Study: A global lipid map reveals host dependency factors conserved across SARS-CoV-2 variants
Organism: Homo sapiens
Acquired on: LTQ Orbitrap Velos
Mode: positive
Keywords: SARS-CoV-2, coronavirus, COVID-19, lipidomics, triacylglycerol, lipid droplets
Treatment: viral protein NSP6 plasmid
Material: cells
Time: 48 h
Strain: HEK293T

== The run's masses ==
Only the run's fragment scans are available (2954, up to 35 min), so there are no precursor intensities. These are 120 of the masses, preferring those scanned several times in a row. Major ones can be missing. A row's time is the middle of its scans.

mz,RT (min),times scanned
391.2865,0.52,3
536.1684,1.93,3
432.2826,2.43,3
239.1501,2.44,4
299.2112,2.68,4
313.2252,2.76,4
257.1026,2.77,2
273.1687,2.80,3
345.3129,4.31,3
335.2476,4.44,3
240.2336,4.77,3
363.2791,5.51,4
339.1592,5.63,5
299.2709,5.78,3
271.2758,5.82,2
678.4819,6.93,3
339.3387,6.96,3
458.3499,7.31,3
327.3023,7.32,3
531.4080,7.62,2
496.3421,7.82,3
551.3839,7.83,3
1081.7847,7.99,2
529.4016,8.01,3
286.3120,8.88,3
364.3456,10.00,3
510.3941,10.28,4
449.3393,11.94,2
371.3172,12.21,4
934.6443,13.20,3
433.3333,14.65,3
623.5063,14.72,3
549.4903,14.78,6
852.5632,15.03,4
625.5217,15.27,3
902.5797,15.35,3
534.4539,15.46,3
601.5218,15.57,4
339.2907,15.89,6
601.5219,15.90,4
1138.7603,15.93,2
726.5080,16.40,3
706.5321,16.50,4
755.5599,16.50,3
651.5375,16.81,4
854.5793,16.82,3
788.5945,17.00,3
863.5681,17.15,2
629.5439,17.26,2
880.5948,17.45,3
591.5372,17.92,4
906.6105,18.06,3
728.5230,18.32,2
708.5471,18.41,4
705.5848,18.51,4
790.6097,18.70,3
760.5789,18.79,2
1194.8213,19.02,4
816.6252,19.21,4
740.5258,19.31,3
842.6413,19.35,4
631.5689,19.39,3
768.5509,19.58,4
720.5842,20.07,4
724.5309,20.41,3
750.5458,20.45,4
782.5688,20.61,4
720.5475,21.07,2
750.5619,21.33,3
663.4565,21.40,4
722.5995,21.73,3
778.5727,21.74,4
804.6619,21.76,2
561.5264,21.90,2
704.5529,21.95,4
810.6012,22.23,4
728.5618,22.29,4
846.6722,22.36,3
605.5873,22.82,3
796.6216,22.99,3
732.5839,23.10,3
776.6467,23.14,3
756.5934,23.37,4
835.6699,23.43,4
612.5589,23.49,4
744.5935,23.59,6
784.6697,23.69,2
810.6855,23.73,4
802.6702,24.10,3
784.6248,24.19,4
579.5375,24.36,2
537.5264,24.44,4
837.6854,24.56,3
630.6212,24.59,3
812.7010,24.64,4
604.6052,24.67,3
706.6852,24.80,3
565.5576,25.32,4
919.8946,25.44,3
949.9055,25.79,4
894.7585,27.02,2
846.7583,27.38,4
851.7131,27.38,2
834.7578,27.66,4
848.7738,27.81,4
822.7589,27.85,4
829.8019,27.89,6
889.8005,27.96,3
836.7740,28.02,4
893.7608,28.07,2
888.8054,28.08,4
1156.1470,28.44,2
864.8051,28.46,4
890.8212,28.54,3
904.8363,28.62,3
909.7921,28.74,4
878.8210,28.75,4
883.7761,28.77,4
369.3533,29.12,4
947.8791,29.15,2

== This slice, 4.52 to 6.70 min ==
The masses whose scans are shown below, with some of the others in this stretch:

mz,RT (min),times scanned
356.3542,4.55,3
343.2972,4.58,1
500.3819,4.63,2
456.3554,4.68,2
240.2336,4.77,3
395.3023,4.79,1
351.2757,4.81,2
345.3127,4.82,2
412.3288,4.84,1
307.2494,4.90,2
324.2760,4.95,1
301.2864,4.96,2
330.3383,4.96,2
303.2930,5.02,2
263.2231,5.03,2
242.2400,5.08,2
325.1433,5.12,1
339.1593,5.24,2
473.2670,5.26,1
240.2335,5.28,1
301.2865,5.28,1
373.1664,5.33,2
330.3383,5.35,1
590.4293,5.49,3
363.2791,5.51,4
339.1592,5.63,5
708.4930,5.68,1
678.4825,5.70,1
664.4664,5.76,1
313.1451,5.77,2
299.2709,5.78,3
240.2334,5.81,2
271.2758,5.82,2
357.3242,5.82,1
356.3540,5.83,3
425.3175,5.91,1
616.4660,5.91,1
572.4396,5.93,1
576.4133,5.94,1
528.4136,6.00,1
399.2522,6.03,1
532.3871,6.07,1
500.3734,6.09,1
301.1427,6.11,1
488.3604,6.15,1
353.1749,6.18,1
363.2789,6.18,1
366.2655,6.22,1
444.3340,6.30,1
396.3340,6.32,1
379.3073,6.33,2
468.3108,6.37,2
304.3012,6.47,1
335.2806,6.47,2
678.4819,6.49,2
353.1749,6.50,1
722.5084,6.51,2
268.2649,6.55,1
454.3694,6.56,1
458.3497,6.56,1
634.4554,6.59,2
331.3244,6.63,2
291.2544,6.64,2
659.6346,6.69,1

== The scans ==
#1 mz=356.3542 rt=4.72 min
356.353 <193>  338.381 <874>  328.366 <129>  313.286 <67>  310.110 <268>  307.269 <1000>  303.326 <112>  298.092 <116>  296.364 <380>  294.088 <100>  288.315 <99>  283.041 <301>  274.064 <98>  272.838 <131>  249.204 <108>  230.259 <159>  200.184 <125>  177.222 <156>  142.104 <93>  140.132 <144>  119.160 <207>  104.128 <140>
Best ion formula, uncertain: C22H46NO2+. This scan alone may not settle the call. Much of the strong signal is not assigned to this ion.

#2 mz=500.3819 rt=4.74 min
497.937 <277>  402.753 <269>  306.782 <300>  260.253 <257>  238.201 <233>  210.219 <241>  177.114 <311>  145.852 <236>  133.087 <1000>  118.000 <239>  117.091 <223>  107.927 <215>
Ion formula C24H54NO9+; adduct and structure open. This scan alone may not settle the call.

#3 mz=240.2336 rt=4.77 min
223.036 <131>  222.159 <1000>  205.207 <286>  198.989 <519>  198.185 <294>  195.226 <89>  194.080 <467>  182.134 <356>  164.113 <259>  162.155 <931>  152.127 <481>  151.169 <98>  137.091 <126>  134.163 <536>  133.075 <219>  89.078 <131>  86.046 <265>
Best ion formula, uncertain: C15H30NO+. This scan alone may not settle the call. Much of the strong signal is not assigned to this ion.

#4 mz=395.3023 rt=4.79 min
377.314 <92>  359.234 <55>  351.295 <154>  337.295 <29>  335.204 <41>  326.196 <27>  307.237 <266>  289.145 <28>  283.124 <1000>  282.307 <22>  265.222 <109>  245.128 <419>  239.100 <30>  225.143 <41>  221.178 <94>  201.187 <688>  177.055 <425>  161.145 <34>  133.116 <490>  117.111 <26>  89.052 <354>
Best ion formula, uncertain: C20H43O7+. This scan alone may not settle the call. Much of the strong signal is not assigned to this ion.

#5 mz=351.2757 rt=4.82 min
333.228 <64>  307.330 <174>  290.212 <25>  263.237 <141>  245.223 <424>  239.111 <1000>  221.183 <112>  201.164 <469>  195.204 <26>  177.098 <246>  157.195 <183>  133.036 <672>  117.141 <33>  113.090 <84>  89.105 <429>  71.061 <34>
Ion formula C18H39O6+; adduct and structure open. This scan alone may not settle the call. Much of the strong signal is not assigned to this ion.

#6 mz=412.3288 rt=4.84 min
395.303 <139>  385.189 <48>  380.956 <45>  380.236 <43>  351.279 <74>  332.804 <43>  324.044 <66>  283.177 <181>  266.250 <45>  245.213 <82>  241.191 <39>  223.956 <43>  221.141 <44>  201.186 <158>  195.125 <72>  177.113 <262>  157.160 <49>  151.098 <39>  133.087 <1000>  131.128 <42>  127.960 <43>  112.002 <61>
Tentatively CCCCCCCCOCCOCCOCCOCCOCCOCCO (C20H42O7, [M+NH4]+). Class: Organooxygen compounds.
Fragment ions:
283.177 = C12H27O7+ (C8H19N lost)
266.250 = C17H32NO+
201.186 = C12H25O2+
177.113 = C8H17O4+
157.160 = C10H21O+
133.087 = C6H13O3+
Ranked candidates for C20H42O7 [M+NH4]+:
CCCCCCCCOCCOCCOCCOCCOCCOCCO: 52%
not listed: 48%

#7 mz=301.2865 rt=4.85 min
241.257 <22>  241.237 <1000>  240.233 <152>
Ion formula C17H37N2O2+; adduct and structure open. This scan alone may not settle the call. Much of the strong signal is not assigned to this ion.

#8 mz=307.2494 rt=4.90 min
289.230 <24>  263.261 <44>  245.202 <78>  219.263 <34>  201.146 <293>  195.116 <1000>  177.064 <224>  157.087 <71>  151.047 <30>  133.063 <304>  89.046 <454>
Ion formula C16H35O5+; adduct and structure open. This scan alone may not settle the call. Much of the strong signal is not assigned to this ion.

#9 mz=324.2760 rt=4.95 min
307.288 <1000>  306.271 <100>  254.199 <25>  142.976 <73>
Best ion formula, uncertain: C16H38NO5+. This ion alone may not settle the call. Much of the strong signal is not assigned to this ion.

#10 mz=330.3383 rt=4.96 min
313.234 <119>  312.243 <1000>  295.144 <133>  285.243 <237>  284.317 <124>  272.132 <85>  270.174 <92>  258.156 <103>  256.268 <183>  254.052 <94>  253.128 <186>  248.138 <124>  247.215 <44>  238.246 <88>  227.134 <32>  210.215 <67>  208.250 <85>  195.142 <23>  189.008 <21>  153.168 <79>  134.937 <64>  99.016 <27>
Best ion formula, uncertain: C20H44NO2+. This scan alone may not settle the call. Much of the strong signal is not assigned to this ion.

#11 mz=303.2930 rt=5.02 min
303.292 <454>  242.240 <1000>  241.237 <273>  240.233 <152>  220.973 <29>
Best ion formula, uncertain: C17H37N2O2+. What was isolated is the M+2 isotope of that ion.

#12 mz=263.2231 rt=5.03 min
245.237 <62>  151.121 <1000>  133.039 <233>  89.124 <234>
Ion formula C14H31O4+; adduct and structure open. This scan alone may not settle the call. Much of the strong signal is not assigned to this ion.

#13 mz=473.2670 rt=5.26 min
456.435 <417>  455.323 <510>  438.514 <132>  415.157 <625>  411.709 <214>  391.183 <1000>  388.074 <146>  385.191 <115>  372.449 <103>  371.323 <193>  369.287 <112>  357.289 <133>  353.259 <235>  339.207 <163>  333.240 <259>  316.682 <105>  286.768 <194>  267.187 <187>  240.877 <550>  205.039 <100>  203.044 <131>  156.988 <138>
Best ion formula, uncertain: C26H37N2O6+. This scan alone may not settle the call. Much of the strong signal is not assigned to this ion.

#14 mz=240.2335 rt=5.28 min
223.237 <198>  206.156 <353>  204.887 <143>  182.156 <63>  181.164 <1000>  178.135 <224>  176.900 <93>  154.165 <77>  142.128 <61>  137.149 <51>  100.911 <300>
Best ion formula, uncertain: C15H30NO+. This scan alone may not settle the call. Much of the strong signal is not assigned to this ion.

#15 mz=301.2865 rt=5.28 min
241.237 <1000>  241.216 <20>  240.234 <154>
Ion formula C17H37N2O2+; adduct and structure open. This scan alone may not settle the call. Much of the strong signal is not assigned to this ion.

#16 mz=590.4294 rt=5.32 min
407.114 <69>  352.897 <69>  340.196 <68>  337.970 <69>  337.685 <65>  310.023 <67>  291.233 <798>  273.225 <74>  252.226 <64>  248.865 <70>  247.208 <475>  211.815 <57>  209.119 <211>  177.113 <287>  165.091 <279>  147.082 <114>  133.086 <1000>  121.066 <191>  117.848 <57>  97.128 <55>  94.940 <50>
Tentatively CCCCCCCCCc1ccc(OCCOCCOCCOCCOCCOCCOCCOCCO)cc1 or a related isomer (C31H56O9, [M+NH4]+).
Fragment ions:
291.233 = C19H31O2+
247.208 = C17H27O+
209.119 = C12H17O3+
165.091 = C10H13O2+
121.066 = C8H9O+
Ranked candidates for C31H56O9 [M+NH4]+:
CCCCCCCCCc1ccc(OCCOCCOCCOCCOCCOCCOCCOCCO)cc1: 29%
CCC(C)CCC(CC)c1ccc(OCCOCCOCCOCCOCCOCCOCCOCCO)cc1: 4%
CCCCCCC(C)(C)c1ccc(OCCOCCOCCOCCOCCOCCOCCOCCO)cc1: 4%
CCCCC(CCCC)c1ccc(OCCOCCOCCOCCOCCOCCOCCOCCO)cc1: 3%
not listed: 60%

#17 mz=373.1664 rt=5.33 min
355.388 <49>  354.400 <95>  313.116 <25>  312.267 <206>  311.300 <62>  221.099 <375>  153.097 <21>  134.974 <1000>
Best ion formula, uncertain: C21H25O6+. This scan alone may not settle the call. Much of the strong signal is not assigned to this ion.

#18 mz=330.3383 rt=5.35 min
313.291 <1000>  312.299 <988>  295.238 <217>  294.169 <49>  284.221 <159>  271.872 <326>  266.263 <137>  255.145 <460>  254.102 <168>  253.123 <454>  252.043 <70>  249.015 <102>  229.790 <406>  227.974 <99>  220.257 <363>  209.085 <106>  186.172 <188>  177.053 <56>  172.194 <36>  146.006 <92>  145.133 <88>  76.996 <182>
Best ion formula, uncertain: C20H44NO2+. This scan alone may not settle the call. Much of the strong signal is not assigned to this ion.

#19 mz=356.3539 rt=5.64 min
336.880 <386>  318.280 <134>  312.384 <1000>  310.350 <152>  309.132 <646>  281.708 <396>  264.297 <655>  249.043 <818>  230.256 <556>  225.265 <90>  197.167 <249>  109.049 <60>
Best ion formula, uncertain: C22H46NO2+. This scan alone may not settle the call. Much of the strong signal is not assigned to this ion.

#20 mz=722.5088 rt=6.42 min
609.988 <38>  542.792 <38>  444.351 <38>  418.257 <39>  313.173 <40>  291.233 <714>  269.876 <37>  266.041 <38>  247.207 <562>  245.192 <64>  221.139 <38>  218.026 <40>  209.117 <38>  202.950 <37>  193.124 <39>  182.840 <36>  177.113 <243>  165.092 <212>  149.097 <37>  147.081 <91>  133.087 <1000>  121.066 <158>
Tentatively CCCCCCCCCc1ccc(OCCOCCOCCOCCOCCOCCOCCOCCOCCOCCOCCO)cc1 or a related isomer (C37H68O12, [M+NH4]+). Class: Phenol ethers.
Fragment ions:
291.233 = C19H31O2+
247.207 = C17H27O+
245.192 = C17H25O+
177.113 = C8H17O4+
165.092 = C10H13O2+
147.081 = C10H11O+
133.087 = C6H13O3+
121.066 = C8H9O+
Ranked candidates for C37H68O12 [M+NH4]+:
CCCCCCCCCc1ccc(OCCOCCOCCOCCOCCOCCOCCOCCOCCOCCOCCO)cc1: 39%
CCCCCCC(C)(C)c1ccc(OCCOCCOCCOCCOCCOCCOCCOCCOCCOCCOCCO)cc1: 5%
CCC(C)CCC(CC)c1ccc(OCCOCCOCCOCCOCCOCCOCCOCCOCCOCCOCCO)cc1: 5%
CCCCCC(C)(CC)c1ccc(OCCOCCOCCOCCOCCOCCOCCOCCOCCOCCOCCO)cc1: 4%
not listed: 47%

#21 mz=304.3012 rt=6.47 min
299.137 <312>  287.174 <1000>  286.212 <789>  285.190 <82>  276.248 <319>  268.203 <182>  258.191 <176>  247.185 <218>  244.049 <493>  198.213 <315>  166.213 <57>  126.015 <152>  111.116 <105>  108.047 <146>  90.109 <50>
Best ion formula, uncertain: C21H38N+. This scan alone may not settle the call. Much of the strong signal is not assigned to this ion.

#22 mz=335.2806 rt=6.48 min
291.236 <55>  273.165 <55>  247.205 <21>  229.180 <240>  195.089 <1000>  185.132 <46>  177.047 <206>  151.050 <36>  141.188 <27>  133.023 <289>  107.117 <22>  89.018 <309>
Ion formula C18H39O5+; adduct and structure open. This scan alone may not settle the call. Much of the strong signal is not assigned to this ion.

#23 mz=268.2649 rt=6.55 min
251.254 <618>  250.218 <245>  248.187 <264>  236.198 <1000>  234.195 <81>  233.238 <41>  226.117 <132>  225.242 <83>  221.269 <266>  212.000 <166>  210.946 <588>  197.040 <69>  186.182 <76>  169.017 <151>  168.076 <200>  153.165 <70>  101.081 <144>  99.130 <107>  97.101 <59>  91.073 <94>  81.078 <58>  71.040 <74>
Best ion formula, uncertain: C17H34NO+. This scan alone may not settle the call. Much of the strong signal is not assigned to this ion.

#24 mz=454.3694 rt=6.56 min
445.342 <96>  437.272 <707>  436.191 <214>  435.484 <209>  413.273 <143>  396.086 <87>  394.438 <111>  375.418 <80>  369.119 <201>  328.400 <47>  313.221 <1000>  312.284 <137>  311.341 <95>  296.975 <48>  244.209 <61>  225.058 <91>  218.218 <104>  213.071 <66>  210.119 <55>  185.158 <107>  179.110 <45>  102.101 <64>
Best ion formula, uncertain: C30H48NO2+. This scan alone may not settle the call. Much of the strong signal is not assigned to this ion.

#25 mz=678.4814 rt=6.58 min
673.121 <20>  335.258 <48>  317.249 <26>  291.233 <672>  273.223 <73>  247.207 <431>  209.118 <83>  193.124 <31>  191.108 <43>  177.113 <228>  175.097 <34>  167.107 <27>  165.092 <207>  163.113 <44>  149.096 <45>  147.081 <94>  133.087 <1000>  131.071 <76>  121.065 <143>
Tentatively CCCCCCCCCc1ccc(OCCOCCOCCOCCOCCOCCOCCOCCOCCOCCO)cc1 or a related isomer (C35H64O11, [M+NH4]+). Class: Phenol ethers.
Fragment ions:
291.233 = C19H31O2+
273.223 = C19H29O+
247.207 = C17H27O+
209.118 = C12H17O3+
191.108 = C12H15O2+
177.113 = C8H17O4+
165.092 = C10H13O2+
163.113 = C11H15O+
149.096 = C10H13O+
147.081 = C10H11O+
133.087 = C6H13O3+
131.071 = C6H11O3+
121.065 = C8H9O+
Ranked candidates for C35H64O11 [M+NH4]+:
CCCCCCCCCc1ccc(OCCOCCOCCOCCOCCOCCOCCOCCOCCOCCO)cc1: 34%
CC(C)CC(C)CC(C)c1ccc(OCCOCCOCCOCCOCCOCCOCCOCCOCCOCCO)cc1: 6%
CCC(C)CCC(CC)c1ccc(OCCOCCOCCOCCOCCOCCOCCOCCOCCOCCO)cc1: 6%
CCCCCCC(C)(C)c1ccc(OCCOCCOCCOCCOCCOCCOCCOCCOCCOCCO)cc1: 4%
CC(C)CCCCCCc1ccc(OCCOCCOCCOCCOCCOCCOCCOCCOCCOCCO)cc1: 3%
not listed: 47%

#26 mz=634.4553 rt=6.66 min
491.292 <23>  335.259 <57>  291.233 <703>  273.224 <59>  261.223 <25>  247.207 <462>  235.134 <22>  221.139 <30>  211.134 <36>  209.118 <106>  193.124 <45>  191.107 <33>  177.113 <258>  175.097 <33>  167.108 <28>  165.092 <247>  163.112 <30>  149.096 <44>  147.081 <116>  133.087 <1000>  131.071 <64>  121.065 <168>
Tentatively Nonoxynol-9, CCCCCCCCCc1ccc(OCCOCCOCCOCCOCCOCCOCCOCCOCCO)cc1 (C33H60O10, [M+NH4]+). Class: Phenol ethers.
Fragment ions:
335.259 = C21H35O3+
291.233 = C19H31O2+
247.207 = C17H27O+
209.118 = C12H17O3+
193.124 = C12H17O2+
177.113 = C8H17O4+
165.092 = C10H13O2+
149.096 = C10H13O+
147.081 = C10H11O+
133.087 = C6H13O3+
131.071 = C6H11O3+
121.065 = C8H9O+
Ranked candidates for C33H60O10 [M+NH4]+:
Nonoxynol-9, CCCCCCCCCc1ccc(OCCOCCOCCOCCOCCOCCOCCOCCOCCO)cc1: 52%
CCC(C)CCC(CC)c1ccc(OCCOCCOCCOCCOCCOCCOCCOCCOCCO)cc1: 7%
CCC(C)CC(C)(CC)c1ccc(OCCOCCOCCOCCOCCOCCOCCOCCOCCO)cc1: 6%
CCCCCCC(C)(C)c1ccc(OCCOCCOCCOCCOCCOCCOCCOCCOCCO)cc1: 5%
not listed: 30%

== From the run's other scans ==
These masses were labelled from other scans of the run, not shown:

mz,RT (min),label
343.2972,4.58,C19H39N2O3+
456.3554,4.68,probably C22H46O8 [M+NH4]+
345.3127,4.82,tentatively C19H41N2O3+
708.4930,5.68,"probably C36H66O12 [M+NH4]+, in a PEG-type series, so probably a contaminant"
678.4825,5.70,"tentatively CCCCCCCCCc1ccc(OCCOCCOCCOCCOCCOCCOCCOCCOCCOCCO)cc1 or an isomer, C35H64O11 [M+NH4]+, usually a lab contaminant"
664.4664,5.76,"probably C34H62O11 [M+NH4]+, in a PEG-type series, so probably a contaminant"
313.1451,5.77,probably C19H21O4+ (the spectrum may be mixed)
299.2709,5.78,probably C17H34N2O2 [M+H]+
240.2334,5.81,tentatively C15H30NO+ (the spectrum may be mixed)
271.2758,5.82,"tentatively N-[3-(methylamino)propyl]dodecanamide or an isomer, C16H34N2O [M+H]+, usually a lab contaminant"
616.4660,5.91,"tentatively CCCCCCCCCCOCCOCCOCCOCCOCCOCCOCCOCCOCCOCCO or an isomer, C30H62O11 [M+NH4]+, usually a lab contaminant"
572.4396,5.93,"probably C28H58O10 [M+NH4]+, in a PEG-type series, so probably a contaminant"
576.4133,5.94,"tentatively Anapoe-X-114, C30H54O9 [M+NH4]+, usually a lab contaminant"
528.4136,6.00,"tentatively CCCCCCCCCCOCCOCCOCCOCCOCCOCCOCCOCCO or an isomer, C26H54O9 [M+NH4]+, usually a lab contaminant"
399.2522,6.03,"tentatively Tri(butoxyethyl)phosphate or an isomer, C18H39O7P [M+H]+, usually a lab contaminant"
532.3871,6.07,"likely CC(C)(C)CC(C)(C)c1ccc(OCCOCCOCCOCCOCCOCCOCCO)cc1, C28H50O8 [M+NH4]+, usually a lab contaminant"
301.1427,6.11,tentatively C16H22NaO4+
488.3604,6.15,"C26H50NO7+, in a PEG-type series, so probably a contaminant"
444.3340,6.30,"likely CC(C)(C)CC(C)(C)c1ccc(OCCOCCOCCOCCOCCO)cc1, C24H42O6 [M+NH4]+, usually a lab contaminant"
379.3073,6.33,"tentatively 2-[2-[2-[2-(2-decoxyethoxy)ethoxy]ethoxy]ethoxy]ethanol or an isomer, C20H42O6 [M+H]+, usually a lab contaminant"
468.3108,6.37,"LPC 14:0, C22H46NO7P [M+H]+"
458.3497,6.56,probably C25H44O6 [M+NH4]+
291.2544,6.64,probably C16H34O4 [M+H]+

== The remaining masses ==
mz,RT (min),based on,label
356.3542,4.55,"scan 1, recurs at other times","tentatively C22H46NO2+ (the spectrum may be mixed) (perhaps background, or a peak's tail)"
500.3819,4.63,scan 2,probably C24H54NO9+
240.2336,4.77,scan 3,tentatively C15H30NO+ (the spectrum may be mixed)
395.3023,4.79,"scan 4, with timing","probably [M+H]+ of the molecule that gives 412.3288 (tentatively CCCCCCCCOCCOCCOCCOCCOCCOCCO), usually a lab contaminant"
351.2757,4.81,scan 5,probably C18H39O6+ (the spectrum may be mixed)
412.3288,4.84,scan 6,"tentatively CCCCCCCCOCCOCCOCCOCCOCCOCCO, C20H42O7 [M+NH4]+, usually a lab contaminant"
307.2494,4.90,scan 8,probably C16H35O5+ (the spectrum may be mixed)
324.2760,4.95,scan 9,tentatively C16H38NO5+ (the spectrum may be mixed)
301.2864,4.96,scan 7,probably C17H37N2O2+ (the spectrum may be mixed)
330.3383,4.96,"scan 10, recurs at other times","tentatively C20H44NO2+ (the spectrum may be mixed) (perhaps background, or a peak's tail)"
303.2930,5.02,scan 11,perhaps an isotope peak of C17H37N2O2+
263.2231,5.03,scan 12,probably C14H31O4+ (the spectrum may be mixed)
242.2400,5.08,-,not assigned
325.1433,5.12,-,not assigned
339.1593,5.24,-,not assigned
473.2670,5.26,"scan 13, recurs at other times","tentatively C26H37N2O6+ (the spectrum may be mixed) (perhaps background, or a peak's tail)"
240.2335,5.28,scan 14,tentatively C15H30NO+ (the spectrum may be mixed)
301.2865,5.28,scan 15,probably C17H37N2O2+ (the spectrum may be mixed)
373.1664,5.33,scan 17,tentatively C21H25O6+ (the spectrum may be mixed)
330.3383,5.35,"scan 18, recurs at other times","tentatively C20H44NO2+ (the spectrum may be mixed) (perhaps background, or a peak's tail)"
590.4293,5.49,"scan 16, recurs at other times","tentatively CCCCCCCCCc1ccc(OCCOCCOCCOCCOCCOCCOCCOCCO)cc1 or an isomer, C31H56O9 [M+NH4]+, usually a lab contaminant (perhaps background, or a peak's tail)"
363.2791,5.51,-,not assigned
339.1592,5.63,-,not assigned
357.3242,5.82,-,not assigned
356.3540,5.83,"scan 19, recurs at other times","tentatively C22H46NO2+ (the spectrum may be mixed) (perhaps background, or a peak's tail)"
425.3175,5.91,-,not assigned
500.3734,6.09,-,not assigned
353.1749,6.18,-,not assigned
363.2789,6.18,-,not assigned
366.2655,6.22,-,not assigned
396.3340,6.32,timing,"probably [M+NH4]+ of the molecule that gives 379.3073 (C20H42O6), usually a lab contaminant"
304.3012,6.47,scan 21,tentatively C21H38N+ (the spectrum may be mixed)
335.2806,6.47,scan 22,probably C18H39O5+ (the spectrum may be mixed)
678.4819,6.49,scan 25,"tentatively CCCCCCCCCc1ccc(OCCOCCOCCOCCOCCOCCOCCOCCOCCOCCO)cc1 or an isomer, C35H64O11 [M+NH4]+, usually a lab contaminant"
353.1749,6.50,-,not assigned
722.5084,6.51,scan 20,"tentatively CCCCCCCCCc1ccc(OCCOCCOCCOCCOCCOCCOCCOCCOCCOCCOCCO)cc1 or an isomer, C37H68O12 [M+NH4]+, usually a lab contaminant"
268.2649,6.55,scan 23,tentatively C17H34NO+ (the spectrum may be mixed)
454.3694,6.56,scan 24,tentatively C30H48NO2+ (the spectrum may be mixed)
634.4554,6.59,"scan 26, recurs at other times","tentatively Nonoxynol-9, C33H60O10 [M+NH4]+, usually a lab contaminant (perhaps background, or a peak's tail)"
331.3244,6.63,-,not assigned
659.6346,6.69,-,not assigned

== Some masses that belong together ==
- At 4.84 min, 2 masses probably come from one molecule, tentatively CCCCCCCCOCCOCCOCCOCCOCCOCCO (C20H42O7), usually a lab contaminant: 412.3288 [M+NH4]+ and 395.3023 [M+H]+.
- At 6.33 min, 2 masses probably come from one molecule, tentatively 2-[2-[2-[2-(2-decoxyethoxy)ethoxy]ethoxy]ethoxy]ethanol or an isomer (C20H42O6), usually a lab contaminant: 379.3073 [M+H]+ and 396.3340 [M+NH4]+.